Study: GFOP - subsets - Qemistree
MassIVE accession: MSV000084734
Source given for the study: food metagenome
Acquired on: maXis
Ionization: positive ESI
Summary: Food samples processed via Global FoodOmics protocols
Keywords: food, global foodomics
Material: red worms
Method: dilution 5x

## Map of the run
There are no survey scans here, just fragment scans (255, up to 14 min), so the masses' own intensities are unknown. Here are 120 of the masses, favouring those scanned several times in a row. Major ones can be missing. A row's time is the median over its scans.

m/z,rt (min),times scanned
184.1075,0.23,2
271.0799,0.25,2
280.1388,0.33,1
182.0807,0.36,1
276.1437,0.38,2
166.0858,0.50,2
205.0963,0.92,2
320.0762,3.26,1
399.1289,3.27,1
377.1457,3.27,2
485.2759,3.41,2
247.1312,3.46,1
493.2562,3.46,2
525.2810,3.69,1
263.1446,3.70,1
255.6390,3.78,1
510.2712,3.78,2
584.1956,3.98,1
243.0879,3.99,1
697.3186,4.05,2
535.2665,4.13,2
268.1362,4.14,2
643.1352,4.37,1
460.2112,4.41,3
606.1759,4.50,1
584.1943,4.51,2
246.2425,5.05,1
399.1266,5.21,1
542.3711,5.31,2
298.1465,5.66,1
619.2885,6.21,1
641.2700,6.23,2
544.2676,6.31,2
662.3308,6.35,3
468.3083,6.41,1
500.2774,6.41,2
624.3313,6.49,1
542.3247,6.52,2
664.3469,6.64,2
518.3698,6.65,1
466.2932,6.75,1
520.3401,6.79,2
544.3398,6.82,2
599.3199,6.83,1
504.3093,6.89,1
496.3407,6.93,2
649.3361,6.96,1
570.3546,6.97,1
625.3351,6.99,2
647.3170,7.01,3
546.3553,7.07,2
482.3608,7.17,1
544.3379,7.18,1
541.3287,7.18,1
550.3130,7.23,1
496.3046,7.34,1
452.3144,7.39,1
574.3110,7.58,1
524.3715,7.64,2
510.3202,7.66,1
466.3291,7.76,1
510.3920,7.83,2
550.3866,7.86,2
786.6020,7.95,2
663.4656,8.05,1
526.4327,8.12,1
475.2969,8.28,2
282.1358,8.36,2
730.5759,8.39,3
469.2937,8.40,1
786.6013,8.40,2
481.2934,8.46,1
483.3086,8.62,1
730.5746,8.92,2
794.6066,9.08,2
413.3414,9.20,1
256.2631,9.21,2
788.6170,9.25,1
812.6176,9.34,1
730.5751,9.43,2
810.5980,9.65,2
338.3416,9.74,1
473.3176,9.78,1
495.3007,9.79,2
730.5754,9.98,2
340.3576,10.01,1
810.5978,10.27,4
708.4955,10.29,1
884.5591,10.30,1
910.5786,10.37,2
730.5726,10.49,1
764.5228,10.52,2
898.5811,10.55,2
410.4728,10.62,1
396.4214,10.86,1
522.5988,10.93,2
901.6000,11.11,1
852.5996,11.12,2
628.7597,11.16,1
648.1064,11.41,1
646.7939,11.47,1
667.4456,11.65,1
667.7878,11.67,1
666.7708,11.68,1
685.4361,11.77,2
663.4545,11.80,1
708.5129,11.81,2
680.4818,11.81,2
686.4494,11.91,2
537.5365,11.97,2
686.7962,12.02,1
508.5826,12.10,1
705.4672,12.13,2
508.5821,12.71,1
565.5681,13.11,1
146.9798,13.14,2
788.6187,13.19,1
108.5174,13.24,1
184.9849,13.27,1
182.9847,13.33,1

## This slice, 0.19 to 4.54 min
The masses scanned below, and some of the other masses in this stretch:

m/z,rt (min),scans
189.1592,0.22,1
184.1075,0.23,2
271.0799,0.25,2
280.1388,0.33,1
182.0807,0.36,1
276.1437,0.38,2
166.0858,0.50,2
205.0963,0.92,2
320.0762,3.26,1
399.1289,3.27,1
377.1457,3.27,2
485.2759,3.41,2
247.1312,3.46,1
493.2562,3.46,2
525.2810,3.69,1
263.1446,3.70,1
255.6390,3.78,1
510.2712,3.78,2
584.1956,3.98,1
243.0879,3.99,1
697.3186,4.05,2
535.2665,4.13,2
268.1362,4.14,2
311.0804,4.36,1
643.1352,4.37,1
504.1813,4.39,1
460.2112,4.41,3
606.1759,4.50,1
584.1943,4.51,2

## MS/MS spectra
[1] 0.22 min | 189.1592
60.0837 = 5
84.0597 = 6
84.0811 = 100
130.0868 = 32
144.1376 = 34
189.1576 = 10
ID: The ion is C9H21N2O2+. Likely class: Carboxylic acids and derivatives.

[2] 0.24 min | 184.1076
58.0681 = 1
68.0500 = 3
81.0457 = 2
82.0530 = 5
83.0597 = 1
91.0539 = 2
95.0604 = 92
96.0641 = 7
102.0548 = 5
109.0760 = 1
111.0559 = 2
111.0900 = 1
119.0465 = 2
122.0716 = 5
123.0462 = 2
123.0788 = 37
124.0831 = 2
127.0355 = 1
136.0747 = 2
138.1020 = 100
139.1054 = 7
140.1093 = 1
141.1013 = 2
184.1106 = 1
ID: Likely formula C8H13N3O2 ([M+H]+, ion C8H14N3O2+).
Candidates for C8H13N3O2 [M+H]+, with the chance of each: 0.48 2-(dimethylamino)-3-(1H-imidazol-5-yl)propanoic acid, CN(C)C(Cc1cnc[nH]1)C(=O)O; 0.52 something else

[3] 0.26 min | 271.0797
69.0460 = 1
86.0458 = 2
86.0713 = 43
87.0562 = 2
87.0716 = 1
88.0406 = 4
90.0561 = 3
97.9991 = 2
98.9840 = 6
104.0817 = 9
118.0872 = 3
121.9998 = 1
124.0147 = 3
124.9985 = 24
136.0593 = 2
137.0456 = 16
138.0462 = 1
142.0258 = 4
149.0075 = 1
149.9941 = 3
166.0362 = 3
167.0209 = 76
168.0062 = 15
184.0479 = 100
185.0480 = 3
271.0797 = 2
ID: Likely Lombricine, NC(N)=NCCOP(=O)(O)OCC(N)C(=O)O (C6H15N4O6P, [M+H]+). Likely class: Carboxylic acids and derivatives.
Candidates for C6H15N4O6P [M+H]+, with the chance of each: 0.73 Lombricine, NC(N)=NCCOP(=O)(O)OCC(N)C(=O)O; 0.27 something else

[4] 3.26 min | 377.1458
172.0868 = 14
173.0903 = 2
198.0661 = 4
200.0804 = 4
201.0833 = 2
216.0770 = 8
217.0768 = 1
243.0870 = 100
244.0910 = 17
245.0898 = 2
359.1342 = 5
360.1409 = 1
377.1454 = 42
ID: Neutral losses: H2O (water) to 359.1342. [M+H]+, C17H20N4O6, Cc1cc2nc3c(=O)[nH]c(=O)nc-3n(CC(O)C(O)C(O)CO)c2cc1C, Riboflavin [level 2]

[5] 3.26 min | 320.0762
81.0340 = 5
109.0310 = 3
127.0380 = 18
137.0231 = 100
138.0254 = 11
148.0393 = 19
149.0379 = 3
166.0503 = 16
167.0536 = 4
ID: Assigned ions: 148.0393 C8H6NO2+, 137.0231 C7H5O3+. Ion formula probably C15H14NO7+.

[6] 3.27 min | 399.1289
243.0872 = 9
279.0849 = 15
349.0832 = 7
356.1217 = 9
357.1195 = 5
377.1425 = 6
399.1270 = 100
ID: Appears at about the same time as scan 4, and together they fit one molecule, C17H20N4O6, as [M+H]+ there and [M+Na]+ here. Mass differences fit HNCO to 356.1217. Tentatively Riboflavin, Cc1cc2nc3c(=O)[nH]c(=O)nc-3n(CC(O)C(O)C(O)CO)c2cc1C (C17H20N4O6, [M+Na]+). Likely class: Pteridines and derivatives.
Candidates for C17H20N4O6 [M+Na]+, with the chance of each: 0.67 Riboflavin, Cc1cc2nc3c(=O)[nH]c(=O)nc-3n(CC(O)C(O)C(O)CO)c2cc1C; 0.09 Cc1cc(CC(O)C(O)C(O)CO)c2nc3[nH]c(=O)[nH]c(=O)c3nc2c1C; 0.04 Cc1ccc2c(nc3c(=O)[nH]c(=O)nc-3n2CC(O)C(O)C(O)CO)c1C; 0.04 Cc1cc2nc3[nH]c(=O)n(CC(O)C(O)C(O)CO)c(=O)c3nc2cc1C; 0.16 something else

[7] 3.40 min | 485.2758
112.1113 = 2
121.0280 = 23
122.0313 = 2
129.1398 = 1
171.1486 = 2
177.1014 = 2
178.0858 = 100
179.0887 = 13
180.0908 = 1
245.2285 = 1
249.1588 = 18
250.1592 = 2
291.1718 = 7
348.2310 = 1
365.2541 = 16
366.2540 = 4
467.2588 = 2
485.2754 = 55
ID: Likely formula C26H36N4O5 ([M+H]+, ion C26H37N4O5+). Likely class: Benzene and substituted derivatives.

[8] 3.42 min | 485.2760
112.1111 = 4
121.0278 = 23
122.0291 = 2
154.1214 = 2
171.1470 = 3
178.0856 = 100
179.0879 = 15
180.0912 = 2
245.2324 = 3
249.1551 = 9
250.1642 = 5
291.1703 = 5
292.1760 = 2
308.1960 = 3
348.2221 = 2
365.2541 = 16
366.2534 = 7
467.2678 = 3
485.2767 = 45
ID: Assigned product ions: 365.2541 C19H33N4O3+, 249.1551 C9H21N4O4+, 178.0856 C10H12NO2+, 121.0278 C7H5O2+. Likely formula C26H36N4O5 ([M+H]+, ion C26H37N4O5+). Likely class: Benzene and substituted derivatives.

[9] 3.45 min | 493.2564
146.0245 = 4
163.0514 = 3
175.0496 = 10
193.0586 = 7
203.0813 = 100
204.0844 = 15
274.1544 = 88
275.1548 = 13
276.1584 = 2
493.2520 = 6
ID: Fragment formulas: 274.1544 C15H20N3O2+, 203.0813 C11H11N2O2+. Likely formula C26H32N6O4 ([M+H]+, ion C26H33N6O4+). Likely class: Diazanaphthalenes.
Candidates for C26H32N6O4 [M+H]+, with the chance of each: 0.49 O=c1[nH]c2ccccc2c(=O)n1CCCNCCCCNCCCn1c(=O)[nH]c2ccccc2c1=O; 0.51 something else

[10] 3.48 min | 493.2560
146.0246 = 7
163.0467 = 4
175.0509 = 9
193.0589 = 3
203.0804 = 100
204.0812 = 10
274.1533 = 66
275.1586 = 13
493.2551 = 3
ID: Likely formula C26H32N6O4 ([M+H]+, ion C26H33N6O4+). Likely class: Diazanaphthalenes.
Candidates for C26H32N6O4 [M+H]+, with the chance of each: 0.49 O=c1[nH]c2ccccc2c(=O)n1CCCNCCCCNCCCn1c(=O)[nH]c2ccccc2c1=O; 0.51 something else

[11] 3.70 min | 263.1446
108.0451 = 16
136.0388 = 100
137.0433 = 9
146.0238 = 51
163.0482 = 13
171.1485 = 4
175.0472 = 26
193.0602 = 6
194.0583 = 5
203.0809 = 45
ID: The ion is C19H19O+. May be an in-source fragment. Some main peaks are unassigned, so the spectrum may be mixed.

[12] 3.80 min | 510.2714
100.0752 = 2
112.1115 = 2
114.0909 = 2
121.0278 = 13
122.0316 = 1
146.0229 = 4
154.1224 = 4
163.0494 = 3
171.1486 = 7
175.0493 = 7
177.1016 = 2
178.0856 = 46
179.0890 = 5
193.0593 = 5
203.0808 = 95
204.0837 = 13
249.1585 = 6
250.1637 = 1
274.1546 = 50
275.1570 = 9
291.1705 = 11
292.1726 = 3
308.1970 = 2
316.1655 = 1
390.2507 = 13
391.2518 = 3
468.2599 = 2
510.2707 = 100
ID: Likely formula C27H35N5O5 ([M+H]+, ion C27H36N5O5+).

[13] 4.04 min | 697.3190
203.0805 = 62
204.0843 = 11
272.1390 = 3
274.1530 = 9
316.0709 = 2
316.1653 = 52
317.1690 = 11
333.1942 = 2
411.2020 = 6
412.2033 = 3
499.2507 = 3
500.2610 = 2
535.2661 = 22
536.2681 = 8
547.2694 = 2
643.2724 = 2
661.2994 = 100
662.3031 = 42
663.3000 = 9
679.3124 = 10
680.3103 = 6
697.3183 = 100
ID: Mass differences fit 2 H2O to 661.2994, C6H10O5 to 535.2661. Ion formula probably C34H45N6O10+. This ion alone may not settle the call.

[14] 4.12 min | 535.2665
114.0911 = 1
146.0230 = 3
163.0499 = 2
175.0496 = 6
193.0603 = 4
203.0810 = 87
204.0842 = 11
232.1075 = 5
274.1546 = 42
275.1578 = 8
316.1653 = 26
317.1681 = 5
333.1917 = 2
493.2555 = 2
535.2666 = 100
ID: Peaks explained: 274.1546 C15H20N3O2+, 203.0810 C11H11N2O2+. Likely Otaplimastat, CC(=O)N(CCCCNCCCn1c(=O)[nH]c2ccccc2c1=O)CCCn1c(=O)[nH]c2ccccc2c1=O (C28H34N6O5, [M+H]+). Likely class: Diazanaphthalenes.
Candidates for C28H34N6O5 [M+H]+, with the chance of each: 0.77 Otaplimastat, CC(=O)N(CCCCNCCCn1c(=O)[nH]c2ccccc2c1=O)CCCn1c(=O)[nH]c2ccccc2c1=O; 0.23 something else

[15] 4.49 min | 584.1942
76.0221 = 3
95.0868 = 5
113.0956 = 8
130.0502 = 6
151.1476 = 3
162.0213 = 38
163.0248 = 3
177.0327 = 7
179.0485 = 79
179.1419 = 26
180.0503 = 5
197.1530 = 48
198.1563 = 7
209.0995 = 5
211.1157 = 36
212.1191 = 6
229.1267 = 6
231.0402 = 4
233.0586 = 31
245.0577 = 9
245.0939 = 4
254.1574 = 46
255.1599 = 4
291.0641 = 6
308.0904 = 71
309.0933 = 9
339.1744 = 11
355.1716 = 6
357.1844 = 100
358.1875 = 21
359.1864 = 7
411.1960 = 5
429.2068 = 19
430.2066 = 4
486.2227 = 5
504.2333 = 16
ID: Low-mass fragments fit 130.0502 C5H8NO3+. Tentative formulas, best first: C30H34NO9S+ 0.15.

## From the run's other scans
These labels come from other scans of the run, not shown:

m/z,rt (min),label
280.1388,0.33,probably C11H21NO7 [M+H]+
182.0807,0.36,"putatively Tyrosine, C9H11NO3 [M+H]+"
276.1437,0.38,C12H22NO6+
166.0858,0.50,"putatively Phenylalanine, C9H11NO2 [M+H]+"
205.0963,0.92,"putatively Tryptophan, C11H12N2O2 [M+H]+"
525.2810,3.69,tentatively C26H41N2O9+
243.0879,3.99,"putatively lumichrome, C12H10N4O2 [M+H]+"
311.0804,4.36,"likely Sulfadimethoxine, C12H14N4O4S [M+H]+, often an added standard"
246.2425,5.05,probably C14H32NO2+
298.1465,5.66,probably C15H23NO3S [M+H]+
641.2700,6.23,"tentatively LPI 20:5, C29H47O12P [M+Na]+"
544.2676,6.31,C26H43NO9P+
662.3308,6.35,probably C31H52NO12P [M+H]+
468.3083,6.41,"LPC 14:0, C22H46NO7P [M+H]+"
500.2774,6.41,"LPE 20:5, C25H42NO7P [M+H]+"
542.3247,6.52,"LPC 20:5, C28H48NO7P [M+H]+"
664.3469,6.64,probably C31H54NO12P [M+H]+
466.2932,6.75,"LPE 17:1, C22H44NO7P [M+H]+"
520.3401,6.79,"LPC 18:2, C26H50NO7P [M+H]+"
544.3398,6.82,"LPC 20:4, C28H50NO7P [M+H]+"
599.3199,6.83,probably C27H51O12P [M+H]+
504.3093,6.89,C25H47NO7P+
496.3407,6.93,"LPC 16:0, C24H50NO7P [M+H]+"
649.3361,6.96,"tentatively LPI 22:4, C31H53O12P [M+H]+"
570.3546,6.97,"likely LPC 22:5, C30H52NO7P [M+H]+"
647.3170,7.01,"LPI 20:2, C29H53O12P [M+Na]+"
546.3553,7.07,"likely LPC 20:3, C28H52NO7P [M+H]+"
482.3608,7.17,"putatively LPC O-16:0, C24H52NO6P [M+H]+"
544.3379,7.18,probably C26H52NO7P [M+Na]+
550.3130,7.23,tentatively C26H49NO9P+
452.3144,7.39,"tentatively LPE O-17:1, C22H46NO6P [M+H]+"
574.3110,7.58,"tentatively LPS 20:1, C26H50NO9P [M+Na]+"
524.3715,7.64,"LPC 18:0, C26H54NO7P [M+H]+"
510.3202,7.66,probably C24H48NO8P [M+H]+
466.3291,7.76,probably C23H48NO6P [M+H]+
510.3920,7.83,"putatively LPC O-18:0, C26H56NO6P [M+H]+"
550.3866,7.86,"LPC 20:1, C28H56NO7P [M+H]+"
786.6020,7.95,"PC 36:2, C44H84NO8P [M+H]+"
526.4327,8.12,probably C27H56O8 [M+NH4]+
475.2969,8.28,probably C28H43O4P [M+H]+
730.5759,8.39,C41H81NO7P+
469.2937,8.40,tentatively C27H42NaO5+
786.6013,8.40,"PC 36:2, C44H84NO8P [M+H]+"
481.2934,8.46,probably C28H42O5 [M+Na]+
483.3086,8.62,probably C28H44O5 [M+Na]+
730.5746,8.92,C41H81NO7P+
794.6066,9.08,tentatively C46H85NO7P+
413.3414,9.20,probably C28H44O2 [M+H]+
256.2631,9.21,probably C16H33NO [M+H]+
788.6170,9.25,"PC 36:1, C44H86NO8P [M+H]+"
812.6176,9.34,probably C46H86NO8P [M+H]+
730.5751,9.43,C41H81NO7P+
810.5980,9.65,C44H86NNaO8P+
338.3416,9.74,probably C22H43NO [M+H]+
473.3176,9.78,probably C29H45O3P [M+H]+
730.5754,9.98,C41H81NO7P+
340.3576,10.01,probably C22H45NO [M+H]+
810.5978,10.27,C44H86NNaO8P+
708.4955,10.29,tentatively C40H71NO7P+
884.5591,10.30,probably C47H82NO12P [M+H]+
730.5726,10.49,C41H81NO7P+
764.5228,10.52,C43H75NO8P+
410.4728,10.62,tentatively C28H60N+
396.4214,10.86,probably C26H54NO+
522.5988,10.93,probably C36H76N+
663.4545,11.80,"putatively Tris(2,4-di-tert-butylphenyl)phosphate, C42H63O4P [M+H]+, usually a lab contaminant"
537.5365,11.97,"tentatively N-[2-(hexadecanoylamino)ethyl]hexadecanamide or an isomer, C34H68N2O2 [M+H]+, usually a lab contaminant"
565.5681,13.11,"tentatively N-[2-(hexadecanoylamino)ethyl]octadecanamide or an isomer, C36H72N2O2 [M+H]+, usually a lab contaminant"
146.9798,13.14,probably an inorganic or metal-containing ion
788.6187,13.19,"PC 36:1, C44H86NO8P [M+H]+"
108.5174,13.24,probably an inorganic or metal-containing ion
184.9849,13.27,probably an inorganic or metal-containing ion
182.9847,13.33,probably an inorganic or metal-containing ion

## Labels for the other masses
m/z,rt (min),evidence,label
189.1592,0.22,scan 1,C9H21N2O2+
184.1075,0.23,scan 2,probably C8H13N3O2 [M+H]+
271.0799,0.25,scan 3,"likely Lombricine, C6H15N4O6P [M+H]+"
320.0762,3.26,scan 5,tentatively C15H14NO7+
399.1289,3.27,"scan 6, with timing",probably [M+Na]+ of the molecule that gives 377.1457 (putatively Riboflavin)
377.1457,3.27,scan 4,"putatively Riboflavin, C17H20N4O6 [M+H]+"
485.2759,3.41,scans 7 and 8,probably C26H36N4O5 [M+H]+
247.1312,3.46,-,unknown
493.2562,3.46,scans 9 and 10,probably C26H32N6O4 [M+H]+
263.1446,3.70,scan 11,probably C19H19O+ (the spectrum may be mixed)
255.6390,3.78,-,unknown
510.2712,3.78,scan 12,probably C27H35N5O5 [M+H]+
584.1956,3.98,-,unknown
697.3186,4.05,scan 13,tentatively C34H45N6O10+
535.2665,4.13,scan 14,"likely Otaplimastat, C28H34N6O5 [M+H]+"
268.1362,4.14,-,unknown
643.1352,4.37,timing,"probably [2M+Na]+ of the molecule that gives 311.0804 (likely Sulfadimethoxine), often an added standard"
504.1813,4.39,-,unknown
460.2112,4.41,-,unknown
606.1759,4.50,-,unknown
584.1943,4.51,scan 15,unknown
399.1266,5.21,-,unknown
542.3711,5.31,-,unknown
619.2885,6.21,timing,probably [M+H]+ of the molecule that gives 641.2700 (tentatively LPI 20:5)
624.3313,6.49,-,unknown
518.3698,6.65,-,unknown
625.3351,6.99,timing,probably [M+H]+ of the molecule that gives 647.3170 (LPI 20:2)
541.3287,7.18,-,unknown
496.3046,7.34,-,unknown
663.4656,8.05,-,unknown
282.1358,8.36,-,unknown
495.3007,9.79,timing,probably [M+Na]+ of the molecule that gives 473.3176 (C29H45O3P)
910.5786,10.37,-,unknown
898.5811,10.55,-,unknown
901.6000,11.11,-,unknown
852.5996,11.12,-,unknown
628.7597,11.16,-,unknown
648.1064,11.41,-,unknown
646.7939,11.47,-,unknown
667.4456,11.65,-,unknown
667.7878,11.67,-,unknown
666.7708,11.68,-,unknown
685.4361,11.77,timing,"probably [M+Na]+ of the molecule that gives 663.4545 (putatively Tris(2,4-di-tert-butylphenyl)phosphate), usually a lab contaminant"
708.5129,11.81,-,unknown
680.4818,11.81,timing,"probably [M+NH4]+ of the molecule that gives 663.4545 (putatively Tris(2,4-di-tert-butylphenyl)phosphate), usually a lab contaminant"
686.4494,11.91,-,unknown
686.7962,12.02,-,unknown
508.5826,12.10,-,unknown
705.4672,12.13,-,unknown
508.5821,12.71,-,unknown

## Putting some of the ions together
- At 3.27 min, 2 masses probably come from one molecule, putatively Riboflavin (C17H20N4O6): 377.1457 [M+H]+ and 399.1289 [M+Na]+.
- At 4.36 min, 2 masses probably come from one molecule, likely Sulfadimethoxine (C12H14N4O4S), often an added standard: 311.0804 [M+H]+ and 643.1352 [2M+Na]+.
- At 6.23 min, 2 masses probably come from one molecule, tentatively LPI 20:5 (C29H47O12P): 641.2700 [M+Na]+ and 619.2885 [M+H]+.
- At 7.01 min, 2 masses probably come from one molecule, LPI 20:2 (C29H53O12P): 647.3170 [M+Na]+ and 625.3351 [M+H]+.
- At 9.78 min, 2 masses probably come from one molecule, C29H45O3P: 473.3176 [M+H]+ and 495.3007 [M+Na]+.
- At 11.80 min, 3 masses probably come from one molecule, putatively Tris(2,4-di-tert-butylphenyl)phosphate (C42H63O4P), usually a lab contaminant: 663.4545 [M+H]+, 685.4361 [M+Na]+ and 680.4818 [M+NH4]+.